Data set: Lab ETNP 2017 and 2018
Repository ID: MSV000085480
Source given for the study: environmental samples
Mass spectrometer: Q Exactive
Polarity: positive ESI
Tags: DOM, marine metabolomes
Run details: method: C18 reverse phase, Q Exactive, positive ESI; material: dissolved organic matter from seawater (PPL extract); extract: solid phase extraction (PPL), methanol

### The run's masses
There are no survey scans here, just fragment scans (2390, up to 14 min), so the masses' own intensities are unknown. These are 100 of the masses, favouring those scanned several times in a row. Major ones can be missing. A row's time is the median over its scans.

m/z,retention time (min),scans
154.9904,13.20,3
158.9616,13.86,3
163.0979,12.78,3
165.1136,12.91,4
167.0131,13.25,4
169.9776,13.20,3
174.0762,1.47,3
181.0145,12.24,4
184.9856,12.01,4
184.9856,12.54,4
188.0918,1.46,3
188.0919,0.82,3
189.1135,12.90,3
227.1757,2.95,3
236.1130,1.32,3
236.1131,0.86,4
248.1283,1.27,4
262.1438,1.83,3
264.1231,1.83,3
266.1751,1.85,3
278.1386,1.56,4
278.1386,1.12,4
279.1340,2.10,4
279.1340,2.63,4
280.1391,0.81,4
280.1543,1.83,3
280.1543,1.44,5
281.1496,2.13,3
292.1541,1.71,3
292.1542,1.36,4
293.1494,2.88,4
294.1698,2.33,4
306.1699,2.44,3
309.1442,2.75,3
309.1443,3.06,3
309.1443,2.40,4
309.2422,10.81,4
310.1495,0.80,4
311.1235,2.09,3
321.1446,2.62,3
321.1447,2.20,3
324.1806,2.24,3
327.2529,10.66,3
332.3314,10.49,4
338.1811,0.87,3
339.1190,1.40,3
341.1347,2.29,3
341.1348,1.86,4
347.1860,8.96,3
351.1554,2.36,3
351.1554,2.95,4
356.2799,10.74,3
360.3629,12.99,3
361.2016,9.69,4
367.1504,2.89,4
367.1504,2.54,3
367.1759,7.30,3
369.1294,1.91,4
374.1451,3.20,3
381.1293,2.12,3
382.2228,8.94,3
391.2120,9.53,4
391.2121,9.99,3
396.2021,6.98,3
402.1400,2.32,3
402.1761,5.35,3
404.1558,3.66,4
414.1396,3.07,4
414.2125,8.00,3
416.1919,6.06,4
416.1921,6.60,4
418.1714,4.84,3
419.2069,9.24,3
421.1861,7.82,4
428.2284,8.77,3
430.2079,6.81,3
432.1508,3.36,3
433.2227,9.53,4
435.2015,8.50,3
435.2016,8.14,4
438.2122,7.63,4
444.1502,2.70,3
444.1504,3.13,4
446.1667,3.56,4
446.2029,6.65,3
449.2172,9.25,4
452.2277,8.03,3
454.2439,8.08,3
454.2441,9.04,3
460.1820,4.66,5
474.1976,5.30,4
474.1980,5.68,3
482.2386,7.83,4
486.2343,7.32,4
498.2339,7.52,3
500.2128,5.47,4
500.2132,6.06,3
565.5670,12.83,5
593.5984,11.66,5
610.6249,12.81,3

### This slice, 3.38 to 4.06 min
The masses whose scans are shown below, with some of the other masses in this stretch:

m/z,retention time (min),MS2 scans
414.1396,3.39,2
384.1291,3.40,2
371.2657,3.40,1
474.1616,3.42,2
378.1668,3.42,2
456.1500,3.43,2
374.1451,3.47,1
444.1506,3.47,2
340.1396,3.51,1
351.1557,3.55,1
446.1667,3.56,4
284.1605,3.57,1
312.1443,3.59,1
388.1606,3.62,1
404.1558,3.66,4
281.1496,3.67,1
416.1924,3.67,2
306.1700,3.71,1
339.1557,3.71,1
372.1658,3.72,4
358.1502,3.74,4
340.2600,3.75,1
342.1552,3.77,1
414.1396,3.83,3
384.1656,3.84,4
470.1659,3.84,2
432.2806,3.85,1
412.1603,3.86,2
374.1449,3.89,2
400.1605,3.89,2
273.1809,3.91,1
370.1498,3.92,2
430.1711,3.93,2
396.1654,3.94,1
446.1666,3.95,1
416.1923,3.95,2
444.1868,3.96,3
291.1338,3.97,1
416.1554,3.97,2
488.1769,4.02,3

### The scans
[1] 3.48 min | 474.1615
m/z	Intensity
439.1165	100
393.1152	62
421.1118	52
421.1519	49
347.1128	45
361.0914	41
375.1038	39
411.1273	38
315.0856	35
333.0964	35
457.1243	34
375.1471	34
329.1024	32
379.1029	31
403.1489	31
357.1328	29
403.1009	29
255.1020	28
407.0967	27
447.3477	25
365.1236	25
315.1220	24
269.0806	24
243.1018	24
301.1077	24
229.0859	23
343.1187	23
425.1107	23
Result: Ion formula C20H28NO12+; adduct and structure open. This scan alone may not settle the call. Confidence 0.94.
Annotated peaks: 421.1118 C20H21O10+ | 411.1273 C19H23O10+ | 407.0967 C19H19O10+ | 403.1489 C17H25NO10+• | 403.1009 C20H19O9+ | 379.1029 C18H19O9+ | 365.1236 C18H21O8+ | 361.0914 C18H17O8+ | 347.1128 C18H19O7+ | 343.1187 C19H19O6+ | 333.0964 C17H17O7+ | 329.1024 C18H17O6+ | 315.1220 C18H19O5+ | 315.0856 C17H15O6+ | 301.1077 C17H17O5+ | 255.1020 C16H15O3+ | 243.1018 C15H15O3+ | 229.0859 C14H13O3+

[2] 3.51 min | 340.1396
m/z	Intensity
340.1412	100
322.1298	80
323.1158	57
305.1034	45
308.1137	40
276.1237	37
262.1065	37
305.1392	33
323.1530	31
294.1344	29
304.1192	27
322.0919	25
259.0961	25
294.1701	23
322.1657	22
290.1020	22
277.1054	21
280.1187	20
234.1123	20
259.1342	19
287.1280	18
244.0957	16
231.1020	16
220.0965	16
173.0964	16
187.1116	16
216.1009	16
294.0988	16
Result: Ion formula C16H22NO7+; adduct and structure open. Confidence 1.00.
Annotated peaks: 340.1412 C16H22NO7+ precursor | 322.1298 C16H20NO6+ | 308.1137 C15H18NO6+ | 305.1034 C16H17O6+ | 304.1192 C16H18NO5+ | 294.1344 C15H20NO5+ | 290.1020 C15H16NO5+ | 280.1187 C14H18NO5+ | 276.1237 C15H18NO4+ | 262.1065 C14H16NO4+ | 259.0961 C15H15O4+ | 234.1123 C13H16NO3+ | 231.1020 C14H15O3+ | 220.0965 C12H14NO3+ | 187.1116 C13H15O+ | 173.0964 C12H13O+

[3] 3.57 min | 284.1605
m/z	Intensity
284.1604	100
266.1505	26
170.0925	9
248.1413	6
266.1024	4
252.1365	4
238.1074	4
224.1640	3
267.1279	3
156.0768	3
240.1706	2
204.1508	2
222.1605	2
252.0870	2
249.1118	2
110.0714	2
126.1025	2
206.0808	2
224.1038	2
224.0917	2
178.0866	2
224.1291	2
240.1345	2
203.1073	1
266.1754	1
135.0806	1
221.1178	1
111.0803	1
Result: Best ion formula, uncertain: C13H22N3O4+. Confidence 0.85.
Annotated peaks: 284.1604 C13H22N3O4+ precursor | 266.1505 C13H20N3O3+ | 240.1706 C12H22N3O2+ | 240.1345 C11H18N3O3+ | 238.1074 C12H16NO4+ | 224.1291 C12H18NO3+ | 224.1038 C10H14N3O3+ | 224.0917 C11H14NO4+ | 222.1605 C12H20N3O+ | 206.0808 C11H12NO3+ | 178.0866 C10H12NO2+ | 170.0925 C7H12N3O2+ | 156.0768 C6H10N3O2+ | 135.0806 C9H11O+ | 126.1025 C6H12N3+ | 111.0803 C7H11O+ | 110.0714 C5H8N3+

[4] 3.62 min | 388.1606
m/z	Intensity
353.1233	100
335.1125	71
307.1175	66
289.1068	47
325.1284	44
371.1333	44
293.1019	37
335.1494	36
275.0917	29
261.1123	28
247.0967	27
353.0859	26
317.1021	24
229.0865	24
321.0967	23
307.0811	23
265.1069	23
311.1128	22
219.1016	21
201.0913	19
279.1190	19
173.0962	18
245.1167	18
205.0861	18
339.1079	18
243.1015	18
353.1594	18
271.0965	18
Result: C17H26NO9+; most likely C17H22O9 as [M+NH4]+. No structure assigned. Confidence 0.97. Likely class: Prenol lipids.
Annotated peaks: 371.1333 C17H23O9+ | 353.1233 C17H21O8+ | 339.1079 C16H19O8+ | 335.1125 C17H19O7+ | 325.1284 C16H21O7+ | 321.0967 C16H17O7+ | 317.1021 C17H17O6+ | 311.1128 C15H19O7+ | 307.1175 C16H19O6+ | 307.0811 C15H15O7+ | 293.1019 C15H17O6+ | 289.1068 C16H17O5+ | 275.0917 C15H15O5+ | 271.0965 C16H15O4+ | 265.1069 C14H17O5+ | 261.1123 C15H17O4+ | 247.0967 C14H15O4+ | 245.1167 C15H17O3+ | 243.1015 C15H15O3+ | 229.0865 C14H13O3+ | 219.1016 C13H15O3+ | 205.0861 C12H13O3+ | 201.0913 C13H13O2+ | 173.0962 C12H13O+

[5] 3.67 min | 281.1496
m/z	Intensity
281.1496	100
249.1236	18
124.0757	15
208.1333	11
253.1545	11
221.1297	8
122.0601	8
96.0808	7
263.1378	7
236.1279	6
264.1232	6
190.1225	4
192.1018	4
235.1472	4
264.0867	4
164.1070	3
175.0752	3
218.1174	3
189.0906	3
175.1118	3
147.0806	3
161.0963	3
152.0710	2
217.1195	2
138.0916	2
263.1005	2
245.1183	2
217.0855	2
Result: Best ion formula, uncertain: C14H21N2O4+. Confidence 0.82.
Annotated peaks: 281.1496 C14H21N2O4+ precursor | 264.1232 C14H18NO4+ | 253.1545 C13H21N2O3+ | 249.1236 C13H17N2O3+ | 236.1279 C13H18NO3+ | 218.1174 C13H16NO2+ | 217.0855 C13H13O3+ | 208.1333 C12H18NO2+ | 192.1018 C11H14NO2+ | 190.1225 C12H16NO+ | 189.0906 C12H13O2+ | 175.1118 C12H15O+ | 175.0752 C11H11O2+ | 164.1070 C10H14NO+ | 161.0963 C11H13O+ | 152.0710 C8H10NO2+ | 147.0806 C10H11O+ | 138.0916 C8H12NO+ | 124.0757 C7H10NO+ | 122.0601 C7H8NO+ | 96.0808 C6H10N+

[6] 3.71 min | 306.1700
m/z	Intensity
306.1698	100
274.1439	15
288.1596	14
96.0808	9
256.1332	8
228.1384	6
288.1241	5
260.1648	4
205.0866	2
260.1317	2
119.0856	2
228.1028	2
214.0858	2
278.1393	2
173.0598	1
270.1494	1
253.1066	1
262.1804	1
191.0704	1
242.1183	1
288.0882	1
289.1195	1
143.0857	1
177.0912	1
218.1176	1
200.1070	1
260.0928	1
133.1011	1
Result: C17H24NO4+; most likely C17H23NO4 as [M+H]+. No structure assigned. Confidence 0.88.
Annotated peaks: 306.1698 C17H24NO4+ precursor | 288.1596 C17H22NO3+ | 278.1393 C15H20NO4+ | 274.1439 C16H20NO3+ | 270.1494 C17H20NO2+ | 262.1804 C16H24NO2+ | 260.1648 C16H22NO2+ | 256.1332 C16H18NO2+ | 242.1183 C15H16NO2+ | 228.1384 C15H18NO+ | 228.1028 C14H14NO2+ | 218.1176 C13H16NO2+ | 205.0866 C12H13O3+ | 200.1070 C13H14NO+ | 191.0704 C11H11O3+ | 177.0912 C11H13O2+ | 173.0598 C11H9O2+ | 143.0857 C11H11+ | 133.1011 C10H13+ | 119.0856 C9H11+ | 96.0808 C6H10N+

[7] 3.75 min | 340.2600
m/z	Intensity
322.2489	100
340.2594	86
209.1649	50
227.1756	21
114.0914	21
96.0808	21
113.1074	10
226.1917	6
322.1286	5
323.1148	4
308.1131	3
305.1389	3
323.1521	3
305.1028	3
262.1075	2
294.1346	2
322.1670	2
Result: Tentatively O=C1CCCCCNC(=O)CCCCCNC(=O)CCCCCN1 (C18H33N3O3, [M+H]+). Confidence 0.69. Likely class: Lactams.
Structure candidates, most likely first: O=C1CCCCCNC(=O)CCCCCNC(=O)CCCCCN1 as [M+H]+, p=69% | 6-[6-(6-aminohexanoylamino)hexanoylamino]hexanoic acid, NCCCCCC(=O)NCCCCCC(=O)NCCCCCC(=O)O as [M+H-H2O]+, p=3% | other, p=28%
Annotated peaks: 340.2594 C18H34N3O3+ precursor | 322.2489 C18H32N3O2+ | 227.1756 C12H23N2O2+ | 226.1917 C12H24N3O+ | 209.1649 C12H21N2O+ | 114.0914 C6H12NO+ | 113.1074 C6H13N2+ | 96.0808 C6H10N+

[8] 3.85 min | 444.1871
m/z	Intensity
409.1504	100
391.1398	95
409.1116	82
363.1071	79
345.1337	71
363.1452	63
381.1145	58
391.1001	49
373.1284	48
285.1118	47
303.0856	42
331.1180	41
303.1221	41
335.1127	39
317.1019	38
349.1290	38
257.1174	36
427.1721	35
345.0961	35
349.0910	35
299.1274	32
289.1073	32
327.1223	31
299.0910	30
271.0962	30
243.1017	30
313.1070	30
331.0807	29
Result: Ion formula C20H30NO10+; adduct and structure open. Confidence 0.99.
Annotated peaks: 409.1504 C20H25O9+ | 391.1398 C20H23O8+ | 373.1284 C20H21O7+ | 363.1452 C19H23O7+ | 363.1071 C18H19O8+ | 349.1290 C18H21O7+ | 349.0910 C17H17O8+ | 345.1337 C19H21O6+ | 345.0961 C18H17O7+ | 335.1127 C17H19O7+ | 331.1180 C18H19O6+ | 331.0807 C17H15O7+ | 327.1223 C19H19O5+ | 317.1019 C17H17O6+ | 313.1070 C18H17O5+ | 303.1221 C17H19O5+ | 299.1274 C18H19O4+ | 299.0910 C17H15O5+ | 285.1118 C17H17O4+ | 243.1017 C15H15O3+

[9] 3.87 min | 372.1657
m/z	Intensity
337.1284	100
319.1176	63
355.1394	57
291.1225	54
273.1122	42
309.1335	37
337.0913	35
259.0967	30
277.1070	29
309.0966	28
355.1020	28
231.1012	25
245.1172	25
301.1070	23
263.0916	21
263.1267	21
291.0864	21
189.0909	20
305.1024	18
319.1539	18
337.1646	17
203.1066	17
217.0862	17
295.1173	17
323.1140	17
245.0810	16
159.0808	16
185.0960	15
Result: C17H26NO8+; most likely C17H22O8 as [M+NH4]+. No structure assigned. Confidence 0.94.
Annotated peaks: 355.1394 C17H23O8+ | 337.1284 C17H21O7+ | 323.1140 C16H19O7+ | 319.1176 C17H19O6+ | 309.1335 C16H21O6+ | 309.0966 C15H17O7+ | 305.1024 C16H17O6+ | 301.1070 C17H17O5+ | 295.1173 C15H19O6+ | 291.1225 C16H19O5+ | 291.0864 C15H15O6+ | 277.1070 C15H17O5+ | 273.1122 C16H17O4+ | 263.1267 C15H19O4+ | 263.0916 C14H15O5+ | 259.0967 C15H15O4+ | 245.1172 C15H17O3+ | 245.0810 C14H13O4+ | 231.1012 C14H15O3+ | 203.1066 C13H15O2+ | 189.0909 C12H13O2+ | 185.0960 C13H13O+ | 159.0808 C11H11O+

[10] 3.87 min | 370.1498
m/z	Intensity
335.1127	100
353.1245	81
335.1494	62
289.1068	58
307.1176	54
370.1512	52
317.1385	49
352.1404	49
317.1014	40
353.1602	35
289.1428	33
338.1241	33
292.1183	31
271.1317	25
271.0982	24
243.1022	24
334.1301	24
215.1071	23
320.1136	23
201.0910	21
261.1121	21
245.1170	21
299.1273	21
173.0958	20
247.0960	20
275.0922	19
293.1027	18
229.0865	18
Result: Ion formula C17H24NO8+; adduct and structure open. Confidence 0.99.
Annotated peaks: 370.1512 C17H24NO8+ precursor | 353.1245 C17H21O8+ | 352.1404 C17H22NO7+ | 338.1241 C16H20NO7+ | 335.1127 C17H19O7+ | 334.1301 C17H20NO6+ | 320.1136 C16H18NO6+ | 317.1014 C17H17O6+ | 307.1176 C16H19O6+ | 293.1027 C15H17O6+ | 292.1183 C15H18NO5+ | 289.1068 C16H17O5+ | 275.0922 C15H15O5+ | 261.1121 C15H17O4+ | 247.0960 C14H15O4+ | 245.1170 C15H17O3+ | 243.1022 C15H15O3+ | 229.0865 C14H13O3+ | 215.1071 C14H15O2+ | 201.0910 C13H13O2+ | 173.0958 C12H13O+

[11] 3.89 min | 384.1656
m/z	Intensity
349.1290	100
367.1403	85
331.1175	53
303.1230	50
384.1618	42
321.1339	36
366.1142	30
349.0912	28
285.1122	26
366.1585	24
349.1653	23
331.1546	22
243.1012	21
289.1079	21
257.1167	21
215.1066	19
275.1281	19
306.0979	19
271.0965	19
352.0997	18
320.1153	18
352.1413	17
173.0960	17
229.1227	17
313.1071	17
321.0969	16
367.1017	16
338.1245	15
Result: C18H26NO8+; most likely C18H22O8 as [M+NH4]+. No structure assigned. Confidence 0.95.
Annotated peaks: 384.1618 C18H26NO8+ precursor | 367.1403 C18H23O8+ | 349.1290 C18H21O7+ | 338.1245 C16H20NO7+ | 331.1175 C18H19O6+ | 321.1339 C17H21O6+ | 321.0969 C16H17O7+ | 313.1071 C18H17O5+ | 306.0979 C15H16NO6+ | 303.1230 C17H19O5+ | 289.1079 C16H17O5+ | 285.1122 C17H17O4+ | 275.1281 C16H19O4+ | 271.0965 C16H15O4+ | 257.1167 C16H17O3+ | 243.1012 C15H15O3+ | 229.1227 C15H17O2+ | 215.1066 C14H15O2+ | 173.0960 C12H13O+

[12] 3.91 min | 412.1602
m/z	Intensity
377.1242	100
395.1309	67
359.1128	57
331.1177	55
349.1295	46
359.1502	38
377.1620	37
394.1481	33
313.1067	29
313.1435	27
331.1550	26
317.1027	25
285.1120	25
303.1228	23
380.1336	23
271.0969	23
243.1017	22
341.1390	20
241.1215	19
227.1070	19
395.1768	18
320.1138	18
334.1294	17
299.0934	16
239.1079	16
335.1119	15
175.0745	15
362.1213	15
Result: Ion formula C19H26NO9+; adduct and structure open. Confidence 0.99.
Annotated peaks: 394.1481 C19H24NO8+ | 380.1336 C18H22NO8+ | 377.1242 C19H21O8+ | 359.1128 C19H19O7+ | 349.1295 C18H21O7+ | 335.1119 C17H19O7+ | 334.1294 C17H20NO6+ | 331.1177 C18H19O6+ | 320.1138 C16H18NO6+ | 317.1027 C17H17O6+ | 313.1067 C18H17O5+ | 303.1228 C17H19O5+ | 285.1120 C17H17O4+ | 271.0969 C16H15O4+ | 243.1017 C15H15O3+ | 241.1215 C16H17O2+ | 227.1070 C15H15O2+ | 175.0745 C11H11O2+

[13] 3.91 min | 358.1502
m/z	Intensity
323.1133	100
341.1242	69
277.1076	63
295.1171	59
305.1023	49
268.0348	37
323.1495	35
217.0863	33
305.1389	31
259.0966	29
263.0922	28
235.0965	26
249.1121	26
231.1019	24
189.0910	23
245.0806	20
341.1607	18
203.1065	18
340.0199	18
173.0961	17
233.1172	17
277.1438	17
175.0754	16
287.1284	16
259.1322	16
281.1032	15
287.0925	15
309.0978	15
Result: Ion formula C16H24NO8+; adduct and structure open. Confidence 1.00.
Annotated peaks: 341.1242 C16H21O8+ | 323.1133 C16H19O7+ | 309.0978 C15H17O7+ | 305.1023 C16H17O6+ | 295.1171 C15H19O6+ | 287.0925 C16H15O5+ | 281.1032 C14H17O6+ | 277.1076 C15H17O5+ | 263.0922 C14H15O5+ | 259.0966 C15H15O4+ | 249.1121 C14H17O4+ | 245.0806 C14H13O4+ | 235.0965 C13H15O4+ | 233.1172 C14H17O3+ | 231.1019 C14H15O3+ | 217.0863 C13H13O3+ | 203.1065 C13H15O2+ | 189.0910 C12H13O2+ | 175.0754 C11H11O2+ | 173.0961 C12H13O+

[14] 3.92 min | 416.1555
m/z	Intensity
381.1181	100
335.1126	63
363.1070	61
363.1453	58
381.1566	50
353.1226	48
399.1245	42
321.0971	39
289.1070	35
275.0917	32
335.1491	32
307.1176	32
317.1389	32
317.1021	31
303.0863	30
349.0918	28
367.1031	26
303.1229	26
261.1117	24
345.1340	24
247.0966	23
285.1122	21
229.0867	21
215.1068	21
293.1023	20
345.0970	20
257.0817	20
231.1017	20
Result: C18H26NO10+; most likely C18H22O10 as [M+NH4]+. No structure assigned. Confidence 0.96.
Annotated peaks: 381.1181 C18H21O9+ | 367.1031 C17H19O9+ | 363.1070 C18H19O8+ | 353.1226 C17H21O8+ | 349.0918 C17H17O8+ | 345.0970 C18H17O7+ | 335.1126 C17H19O7+ | 321.0971 C16H17O7+ | 317.1021 C17H17O6+ | 307.1176 C16H19O6+ | 303.1229 C17H19O5+ | 303.0863 C16H15O6+ | 293.1023 C15H17O6+ | 289.1070 C16H17O5+ | 285.1122 C17H17O4+ | 275.0917 C15H15O5+ | 261.1117 C15H17O4+ | 257.0817 C15H13O4+ | 247.0966 C14H15O4+ | 231.1017 C14H15O3+ | 215.1068 C14H15O2+

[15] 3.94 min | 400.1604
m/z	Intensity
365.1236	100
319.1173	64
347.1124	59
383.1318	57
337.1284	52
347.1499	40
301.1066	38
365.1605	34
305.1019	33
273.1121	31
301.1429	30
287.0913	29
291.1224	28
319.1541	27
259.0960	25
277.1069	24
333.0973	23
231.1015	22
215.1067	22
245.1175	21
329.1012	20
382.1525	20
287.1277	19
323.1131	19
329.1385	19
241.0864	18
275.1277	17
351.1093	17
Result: C18H26NO9+; most likely C18H22O9 as [M+NH4]+. No structure assigned. Confidence 0.98.
Annotated peaks: 365.1236 C18H21O8+ | 347.1124 C18H19O7+ | 337.1284 C17H21O7+ | 333.0973 C17H17O7+ | 329.1012 C18H17O6+ | 323.1131 C16H19O7+ | 319.1173 C17H19O6+ | 305.1019 C16H17O6+ | 301.1066 C17H17O5+ | 291.1224 C16H19O5+ | 287.1277 C17H19O4+ | 287.0913 C16H15O5+ | 277.1069 C15H17O5+ | 275.1277 C16H19O4+ | 273.1121 C16H17O4+ | 259.0960 C15H15O4+ | 245.1175 C15H17O3+ | 241.0864 C15H13O3+ | 231.1015 C14H15O3+ | 215.1067 C14H15O2+

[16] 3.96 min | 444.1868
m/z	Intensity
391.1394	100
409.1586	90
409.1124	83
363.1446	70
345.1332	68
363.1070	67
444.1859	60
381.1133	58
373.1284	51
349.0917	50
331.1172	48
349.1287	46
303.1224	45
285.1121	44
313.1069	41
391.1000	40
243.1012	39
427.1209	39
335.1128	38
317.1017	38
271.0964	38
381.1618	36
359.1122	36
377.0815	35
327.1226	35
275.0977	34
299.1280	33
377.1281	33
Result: Ion formula C20H30NO10+; adduct and structure open. Confidence 0.97.
Annotated peaks: 444.1859 C20H30NO10+ precursor | 391.1394 C20H23O8+ | 373.1284 C20H21O7+ | 363.1446 C19H23O7+ | 363.1070 C18H19O8+ | 359.1122 C19H19O7+ | 349.1287 C18H21O7+ | 349.0917 C17H17O8+ | 345.1332 C19H21O6+ | 335.1128 C17H19O7+ | 331.1172 C18H19O6+ | 327.1226 C19H19O5+ | 317.1017 C17H17O6+ | 313.1069 C18H17O5+ | 303.1224 C17H19O5+ | 299.1280 C18H19O4+ | 285.1121 C17H17O4+ | 275.0977 C8H19O10+ | 243.1012 C15H15O3+

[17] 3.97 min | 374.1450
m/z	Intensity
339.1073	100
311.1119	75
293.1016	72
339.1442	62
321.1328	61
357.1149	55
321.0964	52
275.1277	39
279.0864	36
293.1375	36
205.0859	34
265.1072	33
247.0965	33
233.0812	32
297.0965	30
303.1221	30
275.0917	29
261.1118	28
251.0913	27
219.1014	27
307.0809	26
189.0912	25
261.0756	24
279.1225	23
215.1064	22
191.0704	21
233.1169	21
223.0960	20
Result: C16H24NO9+; most likely C16H20O9 as [M+NH4]+. No structure assigned. Confidence 1.00.
Annotated peaks: 339.1073 C16H19O8+ | 321.0964 C16H17O7+ | 311.1119 C15H19O7+ | 307.0809 C15H15O7+ | 297.0965 C14H17O7+ | 293.1016 C15H17O6+ | 279.1225 C15H19O5+ | 279.0864 C14H15O6+ | 275.0917 C15H15O5+ | 265.1072 C14H17O5+ | 261.1118 C15H17O4+ | 261.0756 C14H13O5+ | 251.0913 C13H15O5+ | 247.0965 C14H15O4+ | 233.1169 C14H17O3+ | 233.0812 C13H13O4+ | 223.0960 C12H15O4+ | 219.1014 C13H15O3+ | 215.1064 C14H15O2+ | 205.0859 C12H13O3+ | 191.0704 C11H11O3+ | 189.0912 C12H13O2+

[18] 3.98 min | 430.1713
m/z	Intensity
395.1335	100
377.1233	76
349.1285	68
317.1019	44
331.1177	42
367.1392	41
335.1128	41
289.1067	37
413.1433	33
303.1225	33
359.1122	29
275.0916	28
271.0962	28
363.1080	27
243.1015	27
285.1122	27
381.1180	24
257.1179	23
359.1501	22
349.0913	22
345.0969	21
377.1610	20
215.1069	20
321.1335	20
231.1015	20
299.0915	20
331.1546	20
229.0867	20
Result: C19H28NO10+; most likely C19H24O10 as [M+NH4]+. No structure assigned. Confidence 0.97.
Annotated peaks: 413.1433 C19H25O10+ | 395.1335 C19H23O9+ | 381.1180 C18H21O9+ | 377.1233 C19H21O8+ | 367.1392 C18H23O8+ | 363.1080 C18H19O8+ | 359.1122 C19H19O7+ | 349.1285 C18H21O7+ | 349.0913 C17H17O8+ | 345.0969 C18H17O7+ | 335.1128 C17H19O7+ | 331.1177 C18H19O6+ | 321.1335 C17H21O6+ | 317.1019 C17H17O6+ | 303.1225 C17H19O5+ | 299.0915 C17H15O5+ | 289.1067 C16H17O5+ | 285.1122 C17H17O4+ | 271.0962 C16H15O4+ | 257.1179 C16H17O3+ | 231.1015 C14H15O3+ | 229.0867 C14H13O3+ | 215.1069 C14H15O2+

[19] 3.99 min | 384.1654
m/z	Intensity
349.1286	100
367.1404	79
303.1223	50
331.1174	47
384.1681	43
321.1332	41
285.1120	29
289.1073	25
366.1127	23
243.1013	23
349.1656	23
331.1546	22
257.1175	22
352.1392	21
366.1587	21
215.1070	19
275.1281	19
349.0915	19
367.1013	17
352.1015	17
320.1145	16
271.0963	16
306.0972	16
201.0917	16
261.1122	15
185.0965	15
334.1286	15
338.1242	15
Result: Ion formula C18H26NO8+; adduct and structure open. Confidence 1.00.
Annotated peaks: 384.1681 C18H26NO8+ precursor | 367.1404 C18H23O8+ | 352.1392 C17H22NO7+ | 349.1286 C18H21O7+ | 338.1242 C16H20NO7+ | 334.1286 C17H20NO6+ | 331.1174 C18H19O6+ | 321.1332 C17H21O6+ | 306.0972 C15H16NO6+ | 303.1223 C17H19O5+ | 289.1073 C16H17O5+ | 285.1120 C17H17O4+ | 275.1281 C16H19O4+ | 271.0963 C16H15O4+ | 261.1122 C15H17O4+ | 257.1175 C16H17O3+ | 243.1013 C15H15O3+ | 215.1070 C14H15O2+ | 201.0917 C13H13O2+ | 185.0965 C13H13O+

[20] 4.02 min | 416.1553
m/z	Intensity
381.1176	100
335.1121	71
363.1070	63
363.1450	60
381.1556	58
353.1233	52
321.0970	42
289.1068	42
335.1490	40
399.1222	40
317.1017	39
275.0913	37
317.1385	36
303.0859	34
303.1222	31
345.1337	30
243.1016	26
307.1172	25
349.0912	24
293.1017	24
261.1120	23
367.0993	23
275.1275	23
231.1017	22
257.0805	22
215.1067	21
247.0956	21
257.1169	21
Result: C18H26NO10+; most likely C18H22O10 as [M+NH4]+. No structure assigned. Confidence 0.96.
Annotated peaks: 381.1176 C18H21O9+ | 363.1070 C18H19O8+ | 353.1233 C17H21O8+ | 349.0912 C17H17O8+ | 335.1121 C17H19O7+ | 321.0970 C16H17O7+ | 317.1017 C17H17O6+ | 307.1172 C16H19O6+ | 303.1222 C17H19O5+ | 303.0859 C16H15O6+ | 293.1017 C15H17O6+ | 289.1068 C16H17O5+ | 275.1275 C16H19O4+ | 275.0913 C15H15O5+ | 261.1120 C15H17O4+ | 257.1169 C16H17O3+ | 257.0805 C15H13O4+ | 247.0956 C14H15O4+ | 243.1016 C15H15O3+ | 231.1017 C14H15O3+ | 215.1067 C14H15O2+

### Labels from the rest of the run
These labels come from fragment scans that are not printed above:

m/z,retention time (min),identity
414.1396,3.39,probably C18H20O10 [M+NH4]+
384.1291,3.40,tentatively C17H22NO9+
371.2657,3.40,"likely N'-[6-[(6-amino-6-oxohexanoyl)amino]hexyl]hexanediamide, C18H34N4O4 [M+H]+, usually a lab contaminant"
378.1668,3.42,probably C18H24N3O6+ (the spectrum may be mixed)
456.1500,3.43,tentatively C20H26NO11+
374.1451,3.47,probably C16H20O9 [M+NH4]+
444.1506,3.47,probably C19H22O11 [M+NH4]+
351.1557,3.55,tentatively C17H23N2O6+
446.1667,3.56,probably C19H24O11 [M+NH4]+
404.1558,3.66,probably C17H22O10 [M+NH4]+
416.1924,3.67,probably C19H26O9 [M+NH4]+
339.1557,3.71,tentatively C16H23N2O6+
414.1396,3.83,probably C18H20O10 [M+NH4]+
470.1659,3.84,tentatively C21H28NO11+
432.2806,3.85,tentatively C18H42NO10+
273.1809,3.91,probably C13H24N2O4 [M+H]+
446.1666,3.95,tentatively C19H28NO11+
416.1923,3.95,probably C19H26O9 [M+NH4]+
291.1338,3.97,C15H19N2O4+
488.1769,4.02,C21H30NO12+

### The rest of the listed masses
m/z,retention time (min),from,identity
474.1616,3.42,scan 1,probably C20H28NO12+
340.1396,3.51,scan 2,C16H22NO7+
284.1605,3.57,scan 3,tentatively C13H22N3O4+
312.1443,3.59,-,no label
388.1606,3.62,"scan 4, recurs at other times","probably C17H22O9 [M+NH4]+ (perhaps background, or a peak's tail)"
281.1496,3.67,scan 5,tentatively C14H21N2O4+
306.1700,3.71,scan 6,probably C17H23NO4 [M+H]+
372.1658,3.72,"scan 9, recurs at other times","probably C17H22O8 [M+NH4]+ (perhaps background, or a peak's tail)"
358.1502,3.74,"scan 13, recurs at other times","C16H24NO8+ (perhaps background, or a peak's tail)"
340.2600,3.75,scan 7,"tentatively O=C1CCCCCNC(=O)CCCCCNC(=O)CCCCCN1, C18H33N3O3 [M+H]+, usually a lab contaminant"
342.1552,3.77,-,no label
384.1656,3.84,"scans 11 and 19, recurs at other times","probably C18H22O8 [M+NH4]+ (perhaps background, or a peak's tail)"
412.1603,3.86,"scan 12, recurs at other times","C19H26NO9+ (perhaps background, or a peak's tail)"
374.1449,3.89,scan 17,probably C16H20O9 [M+NH4]+
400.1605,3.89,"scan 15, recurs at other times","probably C18H22O9 [M+NH4]+ (perhaps background, or a peak's tail)"
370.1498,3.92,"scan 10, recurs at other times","C17H24NO8+ (perhaps background, or a peak's tail)"
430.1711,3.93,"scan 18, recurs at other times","probably C19H24O10 [M+NH4]+ (perhaps background, or a peak's tail)"
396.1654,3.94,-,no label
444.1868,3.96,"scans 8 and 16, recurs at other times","C20H30NO10+ (perhaps background, or a peak's tail)"
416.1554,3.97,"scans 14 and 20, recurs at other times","probably C18H22O10 [M+NH4]+ (perhaps background, or a peak's tail)"